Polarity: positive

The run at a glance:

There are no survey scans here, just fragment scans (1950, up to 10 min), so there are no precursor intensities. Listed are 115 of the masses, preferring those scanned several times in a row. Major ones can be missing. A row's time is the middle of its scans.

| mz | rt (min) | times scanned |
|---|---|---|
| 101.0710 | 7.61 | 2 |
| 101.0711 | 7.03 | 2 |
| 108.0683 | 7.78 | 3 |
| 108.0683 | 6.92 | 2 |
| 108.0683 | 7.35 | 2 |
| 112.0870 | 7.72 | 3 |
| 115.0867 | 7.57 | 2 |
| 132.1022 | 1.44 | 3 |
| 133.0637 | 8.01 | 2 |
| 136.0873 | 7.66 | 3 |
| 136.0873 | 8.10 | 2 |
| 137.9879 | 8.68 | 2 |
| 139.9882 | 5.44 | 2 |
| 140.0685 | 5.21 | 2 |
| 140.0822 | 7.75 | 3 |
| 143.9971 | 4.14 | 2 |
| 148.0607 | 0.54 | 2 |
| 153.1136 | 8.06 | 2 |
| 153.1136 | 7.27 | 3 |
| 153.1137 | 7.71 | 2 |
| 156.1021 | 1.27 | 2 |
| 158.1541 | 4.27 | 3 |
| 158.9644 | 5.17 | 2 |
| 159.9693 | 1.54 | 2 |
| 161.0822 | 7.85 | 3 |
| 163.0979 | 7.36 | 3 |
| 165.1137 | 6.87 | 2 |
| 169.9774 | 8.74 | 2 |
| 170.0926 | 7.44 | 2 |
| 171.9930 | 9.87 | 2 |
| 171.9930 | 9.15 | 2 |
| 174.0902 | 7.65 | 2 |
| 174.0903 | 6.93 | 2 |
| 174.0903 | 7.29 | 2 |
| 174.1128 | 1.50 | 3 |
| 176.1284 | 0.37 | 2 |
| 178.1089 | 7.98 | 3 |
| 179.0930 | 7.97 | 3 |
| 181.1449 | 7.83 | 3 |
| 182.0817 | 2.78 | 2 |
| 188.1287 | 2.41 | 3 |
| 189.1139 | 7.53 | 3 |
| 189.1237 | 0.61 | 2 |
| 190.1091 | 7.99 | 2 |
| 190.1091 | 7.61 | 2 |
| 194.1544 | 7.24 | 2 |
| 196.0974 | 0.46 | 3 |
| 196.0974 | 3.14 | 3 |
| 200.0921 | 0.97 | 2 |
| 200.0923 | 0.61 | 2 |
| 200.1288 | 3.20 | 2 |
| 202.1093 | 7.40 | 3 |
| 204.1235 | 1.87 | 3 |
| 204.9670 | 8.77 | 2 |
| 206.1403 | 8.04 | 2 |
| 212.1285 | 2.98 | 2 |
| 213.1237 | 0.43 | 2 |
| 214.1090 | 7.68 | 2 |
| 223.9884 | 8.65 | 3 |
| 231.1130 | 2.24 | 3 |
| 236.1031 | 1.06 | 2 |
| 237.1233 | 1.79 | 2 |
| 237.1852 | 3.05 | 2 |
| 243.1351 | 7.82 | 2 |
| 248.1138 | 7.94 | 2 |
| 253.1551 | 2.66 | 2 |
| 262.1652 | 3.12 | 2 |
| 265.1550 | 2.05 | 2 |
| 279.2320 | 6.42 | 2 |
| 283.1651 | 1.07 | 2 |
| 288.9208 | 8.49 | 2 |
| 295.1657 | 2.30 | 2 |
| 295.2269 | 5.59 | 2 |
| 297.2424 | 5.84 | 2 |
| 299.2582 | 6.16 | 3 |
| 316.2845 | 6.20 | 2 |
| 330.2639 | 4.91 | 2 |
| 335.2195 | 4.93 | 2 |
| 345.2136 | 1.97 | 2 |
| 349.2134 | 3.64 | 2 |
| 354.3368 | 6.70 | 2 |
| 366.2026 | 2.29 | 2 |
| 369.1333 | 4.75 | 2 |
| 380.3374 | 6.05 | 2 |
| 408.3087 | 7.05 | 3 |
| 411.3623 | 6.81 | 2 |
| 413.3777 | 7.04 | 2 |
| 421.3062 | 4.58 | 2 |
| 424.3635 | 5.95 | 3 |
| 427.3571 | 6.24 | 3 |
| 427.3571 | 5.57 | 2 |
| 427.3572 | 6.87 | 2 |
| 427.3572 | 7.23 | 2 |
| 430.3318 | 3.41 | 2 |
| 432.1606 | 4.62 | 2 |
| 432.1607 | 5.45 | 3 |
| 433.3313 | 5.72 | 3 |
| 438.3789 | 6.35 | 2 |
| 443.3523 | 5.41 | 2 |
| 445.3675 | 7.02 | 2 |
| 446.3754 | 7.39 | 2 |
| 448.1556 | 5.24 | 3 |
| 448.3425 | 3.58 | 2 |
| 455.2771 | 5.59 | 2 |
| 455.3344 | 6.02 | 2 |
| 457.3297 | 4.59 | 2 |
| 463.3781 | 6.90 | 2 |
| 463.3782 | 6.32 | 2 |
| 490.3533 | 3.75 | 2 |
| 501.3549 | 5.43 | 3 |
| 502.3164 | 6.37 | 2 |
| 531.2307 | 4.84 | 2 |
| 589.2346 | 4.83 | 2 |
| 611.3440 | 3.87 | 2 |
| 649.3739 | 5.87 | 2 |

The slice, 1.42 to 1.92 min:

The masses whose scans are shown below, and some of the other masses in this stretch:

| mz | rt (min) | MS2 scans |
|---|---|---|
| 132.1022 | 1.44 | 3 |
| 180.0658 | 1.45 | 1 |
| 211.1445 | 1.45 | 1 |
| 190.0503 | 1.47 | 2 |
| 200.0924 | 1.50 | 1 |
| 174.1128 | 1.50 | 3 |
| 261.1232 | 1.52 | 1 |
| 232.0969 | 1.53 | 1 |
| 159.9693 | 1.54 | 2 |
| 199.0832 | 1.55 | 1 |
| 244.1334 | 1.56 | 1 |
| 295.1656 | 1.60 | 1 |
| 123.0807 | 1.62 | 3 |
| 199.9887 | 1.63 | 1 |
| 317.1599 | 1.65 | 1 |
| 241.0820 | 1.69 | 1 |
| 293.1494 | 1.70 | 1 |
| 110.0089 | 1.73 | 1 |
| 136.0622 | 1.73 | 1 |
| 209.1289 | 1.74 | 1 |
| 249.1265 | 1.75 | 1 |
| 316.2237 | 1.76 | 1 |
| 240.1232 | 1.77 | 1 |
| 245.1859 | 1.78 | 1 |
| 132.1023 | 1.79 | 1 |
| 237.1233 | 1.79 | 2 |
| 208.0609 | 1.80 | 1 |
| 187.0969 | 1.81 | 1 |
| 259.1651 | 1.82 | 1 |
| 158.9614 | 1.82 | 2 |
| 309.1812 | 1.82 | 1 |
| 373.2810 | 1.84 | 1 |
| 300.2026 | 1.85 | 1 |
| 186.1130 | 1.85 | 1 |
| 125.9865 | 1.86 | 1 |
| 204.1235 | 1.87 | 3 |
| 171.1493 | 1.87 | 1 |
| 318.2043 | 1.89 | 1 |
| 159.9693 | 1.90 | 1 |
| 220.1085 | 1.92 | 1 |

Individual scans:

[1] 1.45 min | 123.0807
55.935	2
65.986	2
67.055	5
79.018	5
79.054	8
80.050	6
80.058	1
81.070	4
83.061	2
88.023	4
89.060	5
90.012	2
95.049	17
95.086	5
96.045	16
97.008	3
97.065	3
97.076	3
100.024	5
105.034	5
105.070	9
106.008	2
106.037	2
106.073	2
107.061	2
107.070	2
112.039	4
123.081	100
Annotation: C8H11O+; most likely C8H10O as [M+H]+. No structure assigned.

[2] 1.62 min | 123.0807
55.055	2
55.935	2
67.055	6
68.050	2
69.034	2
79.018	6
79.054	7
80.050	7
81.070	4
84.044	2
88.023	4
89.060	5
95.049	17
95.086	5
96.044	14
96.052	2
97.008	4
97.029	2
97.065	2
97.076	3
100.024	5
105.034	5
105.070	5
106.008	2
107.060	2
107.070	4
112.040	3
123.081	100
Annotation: C8H11O+; most likely C8H10O as [M+H]+. No structure assigned.

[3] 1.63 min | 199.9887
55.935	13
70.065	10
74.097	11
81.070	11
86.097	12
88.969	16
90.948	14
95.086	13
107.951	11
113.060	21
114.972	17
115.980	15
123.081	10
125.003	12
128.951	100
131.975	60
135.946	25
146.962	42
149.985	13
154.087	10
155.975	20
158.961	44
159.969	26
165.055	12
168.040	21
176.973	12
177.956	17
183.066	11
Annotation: Likely inorganic or metal-containing ion. Estimated probability 0.80.

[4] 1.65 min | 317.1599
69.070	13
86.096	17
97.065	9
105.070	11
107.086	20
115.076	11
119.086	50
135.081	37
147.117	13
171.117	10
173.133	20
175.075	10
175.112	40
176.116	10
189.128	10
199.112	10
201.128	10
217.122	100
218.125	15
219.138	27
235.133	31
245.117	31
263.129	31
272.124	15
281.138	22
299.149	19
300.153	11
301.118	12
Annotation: Precursor ion composition C15H25O7+; no structure assigned.
Assigned peaks: 69.070 = C5H9+; 97.065 = C6H9O+; 105.070 = C8H9+; 107.086 = C8H11+; 115.076 = C6H11O2+; 119.086 = C9H11+; 135.081 = C9H11O+; 147.117 = C11H15+; 171.117 = C13H15+; 173.133 = C13H17+; 175.112 = C12H15O+; 189.128 = C13H17O+; 199.112 = C14H15O+; 201.128 = C14H17O+; 217.122 = C14H17O2+; 219.138 = C14H19O2+; 235.133 = C14H19O3+; 245.117 = C15H17O3+; 263.129 = C15H19O4+ (loss of 3 H2O); 281.138 = C15H21O5+ (loss of 2 H2O); 299.149 = C15H23O6+ (loss of H2O)

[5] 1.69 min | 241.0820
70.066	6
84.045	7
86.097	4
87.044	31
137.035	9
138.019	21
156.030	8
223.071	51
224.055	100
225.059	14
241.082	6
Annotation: C10H13N2O5+; most likely C10H12N2O5 as [M+H]+. No structure assigned. Estimated probability 0.87.
Assigned peaks: 70.066 = C4H8N+; 84.045 = C4H6NO+; 87.044 = C4H7O2+; 137.035 = C6H5N2O2+; 138.019 = C6H4NO3+; 156.030 = C6H6NO4+ (loss of C4H7NO); 223.071 = C10H11N2O4+ (loss of H2O); 224.055 = C10H10NO5+ (loss of NH3); 241.082 = C10H13N2O5+ (precursor)

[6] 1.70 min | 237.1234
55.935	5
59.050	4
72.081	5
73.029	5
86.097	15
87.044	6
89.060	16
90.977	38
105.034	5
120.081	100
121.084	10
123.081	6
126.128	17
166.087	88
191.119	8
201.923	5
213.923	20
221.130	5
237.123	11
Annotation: Tentatively Ala-phe, CC(N)C(=O)NC(Cc1ccccc1)C(=O)O or a related isomer (C12H16N2O3, [M+H]+). Estimated probability 0.57. Likely class: Carboxylic acids and derivatives. This scan alone may not settle the call.
Assigned peaks: 72.081 = C4H10N+; 73.029 = C3H5O2+; 86.097 = C5H12N+; 87.044 = C4H7O2+; 105.034 = C7H5O+; 120.081 = C8H10N+; 123.081 = C8H11O+; 166.087 = C9H12NO2+ (loss of C3H5NO); 191.119 = C11H15N2O+ (loss of CH2O2); 237.123 = C12H17N2O3+ (precursor)
Possible structures for C12H16N2O3 [M+H]+ (probability): Ala-phe, CC(N)C(=O)NC(Cc1ccccc1)C(=O)O: 40%; other: 60%

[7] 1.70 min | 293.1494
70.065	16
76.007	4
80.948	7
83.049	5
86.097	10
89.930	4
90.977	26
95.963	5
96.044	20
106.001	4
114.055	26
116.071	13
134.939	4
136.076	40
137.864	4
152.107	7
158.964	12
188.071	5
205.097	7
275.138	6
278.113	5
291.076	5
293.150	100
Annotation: Ion formula probably C15H21N2O4+. Estimated probability 0.78.
Assigned peaks: 70.065 = C4H8N+; 83.049 = C5H7O+; 86.097 = C5H12N+; 96.044 = C5H6NO+; 114.055 = C5H8NO2+; 116.071 = C5H10NO2+; 136.076 = C8H10NO+; 152.107 = C9H14NO+; 188.071 = C11H10NO2+; 205.097 = C11H13N2O2+ (loss of C4H8O2); 293.150 = C15H21N2O4+ (precursor)

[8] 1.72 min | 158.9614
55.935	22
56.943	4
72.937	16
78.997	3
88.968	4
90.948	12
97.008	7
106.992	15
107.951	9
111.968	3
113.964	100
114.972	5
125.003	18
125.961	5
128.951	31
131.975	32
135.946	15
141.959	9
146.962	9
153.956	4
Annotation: Likely salt cluster ion. Estimated probability 0.80.

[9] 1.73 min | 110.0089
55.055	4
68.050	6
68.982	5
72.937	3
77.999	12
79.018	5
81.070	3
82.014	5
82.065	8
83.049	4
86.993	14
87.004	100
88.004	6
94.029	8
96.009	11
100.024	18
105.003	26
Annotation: Probably not a sample metabolite as such: magnesium adduct ion, MgC3H4NO2+. Estimated probability 0.94.

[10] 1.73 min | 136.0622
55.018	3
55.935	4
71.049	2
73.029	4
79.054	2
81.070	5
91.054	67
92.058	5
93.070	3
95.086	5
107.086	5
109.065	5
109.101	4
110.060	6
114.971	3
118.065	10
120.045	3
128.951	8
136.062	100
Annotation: Ion formula probably C5H6N5+.

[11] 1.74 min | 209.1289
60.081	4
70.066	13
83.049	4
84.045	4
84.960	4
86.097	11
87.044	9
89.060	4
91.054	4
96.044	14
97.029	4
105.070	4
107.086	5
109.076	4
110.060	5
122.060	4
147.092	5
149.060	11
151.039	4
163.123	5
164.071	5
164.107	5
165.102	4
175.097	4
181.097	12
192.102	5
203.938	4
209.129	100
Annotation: Ion formula probably C11H17N2O2+. Estimated probability 0.83.
Assigned peaks: 60.081 = C3H10N+; 70.066 = C4H8N+; 83.049 = C5H7O+; 84.045 = C4H6NO+; 86.097 = C5H12N+; 87.044 = C4H7O2+; 91.054 = C7H7+; 96.044 = C5H6NO+; 97.029 = C5H5O2+; 105.070 = C8H9+; 107.086 = C8H11+; 109.076 = C6H9N2+; 110.060 = C6H8NO+ (loss of C5H9NO); 122.060 = C7H8NO+ (loss of C4H9NO); 147.092 = C9H11N2+ (loss of C2H6O2); 149.060 = C9H9O2+ (loss of C2H8N2); 163.123 = C10H15N2+ (loss of CH2O2); 164.071 = C9H10NO2+ (loss of C2H7N); 164.107 = C10H14NO+ (loss of CH3NO); 165.102 = C9H13N2O+ (loss of C2H4O); 181.097 = C9H13N2O2+ (loss of C2H4); 192.102 = C11H14NO2+ (loss of NH3); 209.129 = C11H17N2O2+ (precursor)

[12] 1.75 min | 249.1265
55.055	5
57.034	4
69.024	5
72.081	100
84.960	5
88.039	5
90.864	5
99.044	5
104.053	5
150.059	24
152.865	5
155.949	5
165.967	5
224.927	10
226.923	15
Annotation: C10H21N2O3S+; most likely C10H20N2O3S as [M+H]+. No structure assigned. Estimated probability 0.93. Likely class: Carboxylic acids and derivatives.
Assigned peaks: 55.055 = C4H7+; 57.034 = C3H5O+; 72.081 = C4H10N+; 88.039 = C3H6NO2+; 99.044 = C5H7O2+; 104.053 = C4H10NS+; 150.059 = C5H12NO2S+ (loss of C5H9NO)

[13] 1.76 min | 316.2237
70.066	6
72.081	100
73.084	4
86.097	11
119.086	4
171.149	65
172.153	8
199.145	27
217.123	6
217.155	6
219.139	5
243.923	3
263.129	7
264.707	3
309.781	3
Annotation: Tentatively CC(C)C(N)C(=O)NC(C(=O)NC(C(=O)O)C(C)C)C(C)C or a related isomer (C15H29N3O4, [M+H]+). Estimated probability 0.70. Likely class: Polypeptides.
Assigned peaks: 70.066 = C4H8N+; 72.081 = C4H10N+; 86.097 = C5H12N+; 119.086 = C9H11+; 171.149 = C9H19N2O+; 199.145 = C10H19N2O2+; 217.155 = C10H21N2O3+ (loss of C5H9NO); 219.139 = C14H19O2+

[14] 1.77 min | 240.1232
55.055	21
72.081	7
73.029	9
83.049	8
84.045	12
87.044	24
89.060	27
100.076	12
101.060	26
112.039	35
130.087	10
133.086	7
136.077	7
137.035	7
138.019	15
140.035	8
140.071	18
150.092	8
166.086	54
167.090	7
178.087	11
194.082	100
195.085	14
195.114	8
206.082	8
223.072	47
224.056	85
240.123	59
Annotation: C12H18NO4+; most likely C12H17NO4 as [M+H]+. No structure assigned. Estimated probability 0.77.
Assigned peaks: 55.055 = C4H7+; 72.081 = C4H10N+; 73.029 = C3H5O2+; 83.049 = C5H7O+; 84.045 = C4H6NO+; 87.044 = C4H7O2+; 89.060 = C4H9O2+; 100.076 = C5H10NO+; 101.060 = C5H9O2+; 112.039 = C5H6NO2+; 130.087 = C6H12NO2+; 133.086 = C6H13O3+; 136.077 = C8H10NO+; 138.019 = C6H4NO3+; 140.035 = C6H6NO3+; 140.071 = C7H10NO2+; 150.092 = C9H12NO+ (loss of C3H6O3); 166.086 = C9H12NO2+ (loss of C3H6O2); 178.087 = C10H12NO2+ (loss of C2H6O2); 194.082 = C10H12NO3+ (loss of C2H6O); 206.082 = C11H12NO3+; 240.123 = C12H18NO4+ (precursor)
Possible structures for C12H17NO4 [M+H]+ (probability): CCOC(=O)c1[nH]c(C)c(C(=O)OCC)c1C: 14%; CCOC(=O)c1[nH]c(C)c(CCC(=O)O)c1C: 9%; other: 77%

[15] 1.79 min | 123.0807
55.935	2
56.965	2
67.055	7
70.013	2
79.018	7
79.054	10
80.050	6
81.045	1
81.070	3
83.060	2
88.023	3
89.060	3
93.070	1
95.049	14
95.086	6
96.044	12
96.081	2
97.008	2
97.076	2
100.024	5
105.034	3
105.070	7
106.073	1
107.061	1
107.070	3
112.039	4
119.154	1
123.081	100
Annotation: C8H11O+; most likely C8H10O as [M+H]+. No structure assigned. Estimated probability 0.85.
Assigned peaks: 67.055 = C5H7+ (loss of C3H4O); 79.018 = C5H3O+ (loss of C3H8); 79.054 = C6H7+ (loss of C2H4O); 81.070 = C6H9+ (loss of C2H2O); 93.070 = C7H9+ (loss of CH2O); 95.049 = C6H7O+ (loss of C2H4); 95.086 = C7H11+ (loss of CO); 105.070 = C8H9+ (loss of H2O); 123.081 = C8H11O+ (precursor)

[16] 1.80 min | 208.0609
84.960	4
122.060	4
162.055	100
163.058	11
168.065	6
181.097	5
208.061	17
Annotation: C10H10NO4+; most likely C10H9NO4 as [M+H]+. No structure assigned. Estimated probability 0.90.
Assigned peaks: 162.055 = C9H8NO2+ (loss of CH2O2); 208.061 = C10H10NO4+ (precursor)

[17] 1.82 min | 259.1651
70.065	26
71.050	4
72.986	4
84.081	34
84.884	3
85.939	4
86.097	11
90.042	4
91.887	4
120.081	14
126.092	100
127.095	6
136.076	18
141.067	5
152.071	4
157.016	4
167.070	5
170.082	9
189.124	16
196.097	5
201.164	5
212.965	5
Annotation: C12H23N2O4+; most likely C12H22N2O4 as [M+H]+. No structure assigned. Estimated probability 0.84. Likely class: Carboxylic acids and derivatives.
Assigned peaks: 70.065 = C4H8N+; 84.081 = C5H10N+; 86.097 = C5H12N+; 120.081 = C8H10N+; 126.092 = C7H12NO+; 136.076 = C8H10NO+; 141.067 = C6H9N2O2+; 167.070 = C9H11O3+; 170.082 = C8H12NO3+ (loss of C4H11NO); 189.124 = C8H17N2O3+ (loss of C4H6O); 196.097 = C10H14NO3+
Possible structures for C12H22N2O4 [M+H]+ (probability): CCCC(=O)NC(CCCCNC(C)=O)C(=O)O (in silico): 17%; CCCC(=O)NCCCCC(NC(C)=O)C(=O)O (in silico): 6%; other: 77%

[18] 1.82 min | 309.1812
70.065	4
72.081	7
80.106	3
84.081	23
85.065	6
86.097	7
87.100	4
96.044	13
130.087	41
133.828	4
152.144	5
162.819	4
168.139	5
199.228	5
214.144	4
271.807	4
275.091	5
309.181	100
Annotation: Ion formula probably C16H25N2O4+. Estimated probability 0.64.
Assigned peaks: 70.065 = C4H8N+; 72.081 = C4H10N+; 84.081 = C5H10N+; 85.065 = C5H9O+; 86.097 = C5H12N+; 96.044 = C5H6NO+; 130.087 = C6H12NO2+; 152.144 = C10H18N+; 168.139 = C10H18NO+; 214.144 = C11H20NO3+ (loss of C5H5NO); 309.181 = C16H25N2O4+ (precursor)

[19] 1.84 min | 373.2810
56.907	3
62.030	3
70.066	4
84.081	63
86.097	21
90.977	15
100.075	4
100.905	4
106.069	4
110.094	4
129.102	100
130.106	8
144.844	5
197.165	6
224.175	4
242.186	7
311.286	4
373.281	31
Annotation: Tentatively Leu-Lys-Leu, CC(C)CC(N)C(=O)NC(CCCCN)C(=O)NC(CC(C)C)C(=O)O or a related isomer (C18H36N4O4, [M+H]+). Estimated probability 0.52. Likely class: Polypeptides.
Assigned peaks: 70.066 = C4H8N+; 84.081 = C5H10N+; 86.097 = C5H12N+; 129.102 = C6H13N2O+; 197.165 = C11H21N2O+; 224.175 = C12H22N3O+; 242.186 = C12H24N3O2+; 373.281 = C18H37N4O4+ (precursor)

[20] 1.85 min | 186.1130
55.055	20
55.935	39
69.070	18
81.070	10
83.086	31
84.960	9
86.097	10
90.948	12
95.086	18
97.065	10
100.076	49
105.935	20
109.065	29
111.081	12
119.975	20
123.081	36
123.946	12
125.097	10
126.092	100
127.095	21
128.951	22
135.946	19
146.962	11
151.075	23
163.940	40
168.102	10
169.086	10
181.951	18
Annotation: C9H16NO3+; most likely C9H15NO3 as [M+H]+. No structure assigned. This scan alone may not settle the call. Estimated probability 0.89.
Assigned peaks: 55.055 = C4H7+; 69.070 = C5H9+; 81.070 = C6H9+; 83.086 = C6H11+; 86.097 = C5H12N+; 95.086 = C7H11+ (loss of C2H5NO3); 97.065 = C6H9O+ (loss of C3H7NO2); 100.076 = C5H10NO+ (loss of C4H6O2); 109.065 = C7H9O+ (loss of C2H7NO2); 111.081 = C7H11O+ (loss of C2H5NO2); 123.081 = C8H11O+ (loss of CH5NO2); 125.097 = C8H13O+ (loss of CH3NO2); 126.092 = C7H12NO+ (loss of C2H4O2); 151.075 = C9H11O2+ (loss of H2O + NH3); 168.102 = C9H14NO2+ (loss of H2O); 169.086 = C9H13O3+ (loss of NH3)

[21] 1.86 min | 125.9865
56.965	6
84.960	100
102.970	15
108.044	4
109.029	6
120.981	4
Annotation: Probably not a sample metabolite as such: calcium adduct ion, CaC3H4NO2+. Estimated probability 0.65.

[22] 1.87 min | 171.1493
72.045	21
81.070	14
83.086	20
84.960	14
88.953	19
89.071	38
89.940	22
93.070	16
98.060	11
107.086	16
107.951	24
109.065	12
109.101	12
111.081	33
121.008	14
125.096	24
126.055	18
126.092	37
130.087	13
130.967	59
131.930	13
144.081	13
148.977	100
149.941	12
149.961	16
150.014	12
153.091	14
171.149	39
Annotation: Ion formula probably C9H19N2O+. Much of the strong signal is not assigned to this ion.

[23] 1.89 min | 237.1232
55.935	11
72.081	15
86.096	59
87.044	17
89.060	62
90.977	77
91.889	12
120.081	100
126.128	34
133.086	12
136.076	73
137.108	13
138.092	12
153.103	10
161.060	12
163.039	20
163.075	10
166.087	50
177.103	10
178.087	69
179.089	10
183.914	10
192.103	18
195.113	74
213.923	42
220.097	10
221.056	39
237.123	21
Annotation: Ion formula probably C12H17N2O3+. Estimated probability 0.84.
Assigned peaks: 72.081 = C4H10N+; 86.096 = C5H12N+; 87.044 = C4H7O2+; 120.081 = C8H10N+; 136.076 = C8H10NO+; 137.108 = C8H13N2+; 138.092 = C8H12NO+ (loss of C4H5NO2); 153.103 = C8H13N2O+ (loss of C4H4O2); 161.060 = C10H9O2+ (loss of C2H8N2O); 163.039 = C9H7O3+ (loss of C3H10N2); 163.075 = C10H11O2+ (loss of C2H6N2O); 166.087 = C9H12NO2+ (loss of C3H5NO); 177.103 = C10H13N2O+ (loss of C2H4O2); 178.087 = C10H12NO2+ (loss of C2H5NO); 192.103 = C11H14NO2+ (loss of CH3NO); 195.113 = C10H15N2O2+ (loss of C2H2O); 220.097 = C12H14NO3+ (loss of NH3); 237.123 = C12H17N2O3+ (precursor)
Possible structures for C12H16N2O3 [M+H]+ (probability): N1-Acetyl-5-methoxykynuramine, COc1ccc(N)c(C(=O)CCNC(C)=O)c1: 10%; Ala-phe, CC(N)C(=O)NC(Cc1ccccc1)C(=O)O: 6%; other: 84%

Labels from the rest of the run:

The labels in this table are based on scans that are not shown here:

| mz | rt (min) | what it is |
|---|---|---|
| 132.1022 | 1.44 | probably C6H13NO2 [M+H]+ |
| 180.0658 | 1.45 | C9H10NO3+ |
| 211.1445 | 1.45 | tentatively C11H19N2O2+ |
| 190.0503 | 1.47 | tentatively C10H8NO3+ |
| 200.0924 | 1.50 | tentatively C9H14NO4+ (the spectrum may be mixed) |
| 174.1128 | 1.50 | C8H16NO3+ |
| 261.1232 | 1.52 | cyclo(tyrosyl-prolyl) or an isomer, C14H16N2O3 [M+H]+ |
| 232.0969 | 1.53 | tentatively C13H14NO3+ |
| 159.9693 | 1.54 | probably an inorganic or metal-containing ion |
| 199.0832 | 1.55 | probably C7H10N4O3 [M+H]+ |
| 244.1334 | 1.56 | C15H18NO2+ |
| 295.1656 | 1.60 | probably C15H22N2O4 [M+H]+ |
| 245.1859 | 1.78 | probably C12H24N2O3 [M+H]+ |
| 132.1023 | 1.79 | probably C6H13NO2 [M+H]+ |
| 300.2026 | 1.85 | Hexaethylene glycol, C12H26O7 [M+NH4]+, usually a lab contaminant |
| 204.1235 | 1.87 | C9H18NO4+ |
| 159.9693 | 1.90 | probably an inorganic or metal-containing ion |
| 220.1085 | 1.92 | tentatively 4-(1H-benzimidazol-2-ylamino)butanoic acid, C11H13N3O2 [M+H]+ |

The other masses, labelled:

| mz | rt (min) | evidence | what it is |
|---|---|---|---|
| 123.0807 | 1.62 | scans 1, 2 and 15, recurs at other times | probably C8H10O [M+H]+ (perhaps background, or a peak's tail) |
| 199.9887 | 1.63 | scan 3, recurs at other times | probably an inorganic or metal-containing ion (perhaps background, or a peak's tail) |
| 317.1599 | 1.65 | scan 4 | C15H25O7+ |
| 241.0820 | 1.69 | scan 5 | probably C10H12N2O5 [M+H]+ |
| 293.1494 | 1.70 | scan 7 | tentatively C15H21N2O4+ |
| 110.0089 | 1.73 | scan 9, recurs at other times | probably a magnesium adduct ion (perhaps background, or a peak's tail) |
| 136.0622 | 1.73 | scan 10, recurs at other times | tentatively C5H6N5+ (perhaps background, or a peak's tail) |
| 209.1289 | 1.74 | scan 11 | tentatively C11H17N2O2+ |
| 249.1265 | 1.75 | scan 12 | probably C10H20N2O3S [M+H]+ |
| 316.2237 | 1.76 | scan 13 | tentatively CC(C)C(N)C(=O)NC(C(=O)NC(C(=O)O)C(C)C)C(C)C or an isomer, C15H29N3O4 [M+H]+ |
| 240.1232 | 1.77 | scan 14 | probably C12H17NO4 [M+H]+ |
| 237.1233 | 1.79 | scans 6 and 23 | tentatively Ala-phe or an isomer, C12H16N2O3 [M+H]+ |
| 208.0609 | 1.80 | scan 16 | probably C10H9NO4 [M+H]+ |
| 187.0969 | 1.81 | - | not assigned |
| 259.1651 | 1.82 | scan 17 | probably C12H22N2O4 [M+H]+ |
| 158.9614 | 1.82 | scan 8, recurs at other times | probably a salt cluster ion (perhaps background, or a peak's tail) |
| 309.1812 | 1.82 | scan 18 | tentatively C16H25N2O4+ |
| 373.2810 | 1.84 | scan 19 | tentatively Leu-Lys-Leu or an isomer, C18H36N4O4 [M+H]+ |
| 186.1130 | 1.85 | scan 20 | probably C9H15NO3 [M+H]+ |
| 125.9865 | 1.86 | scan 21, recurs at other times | probably a calcium adduct ion (perhaps background, or a peak's tail) |
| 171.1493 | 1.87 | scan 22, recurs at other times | tentatively C9H19N2O+ (the spectrum may be mixed) (perhaps background, or a peak's tail) |
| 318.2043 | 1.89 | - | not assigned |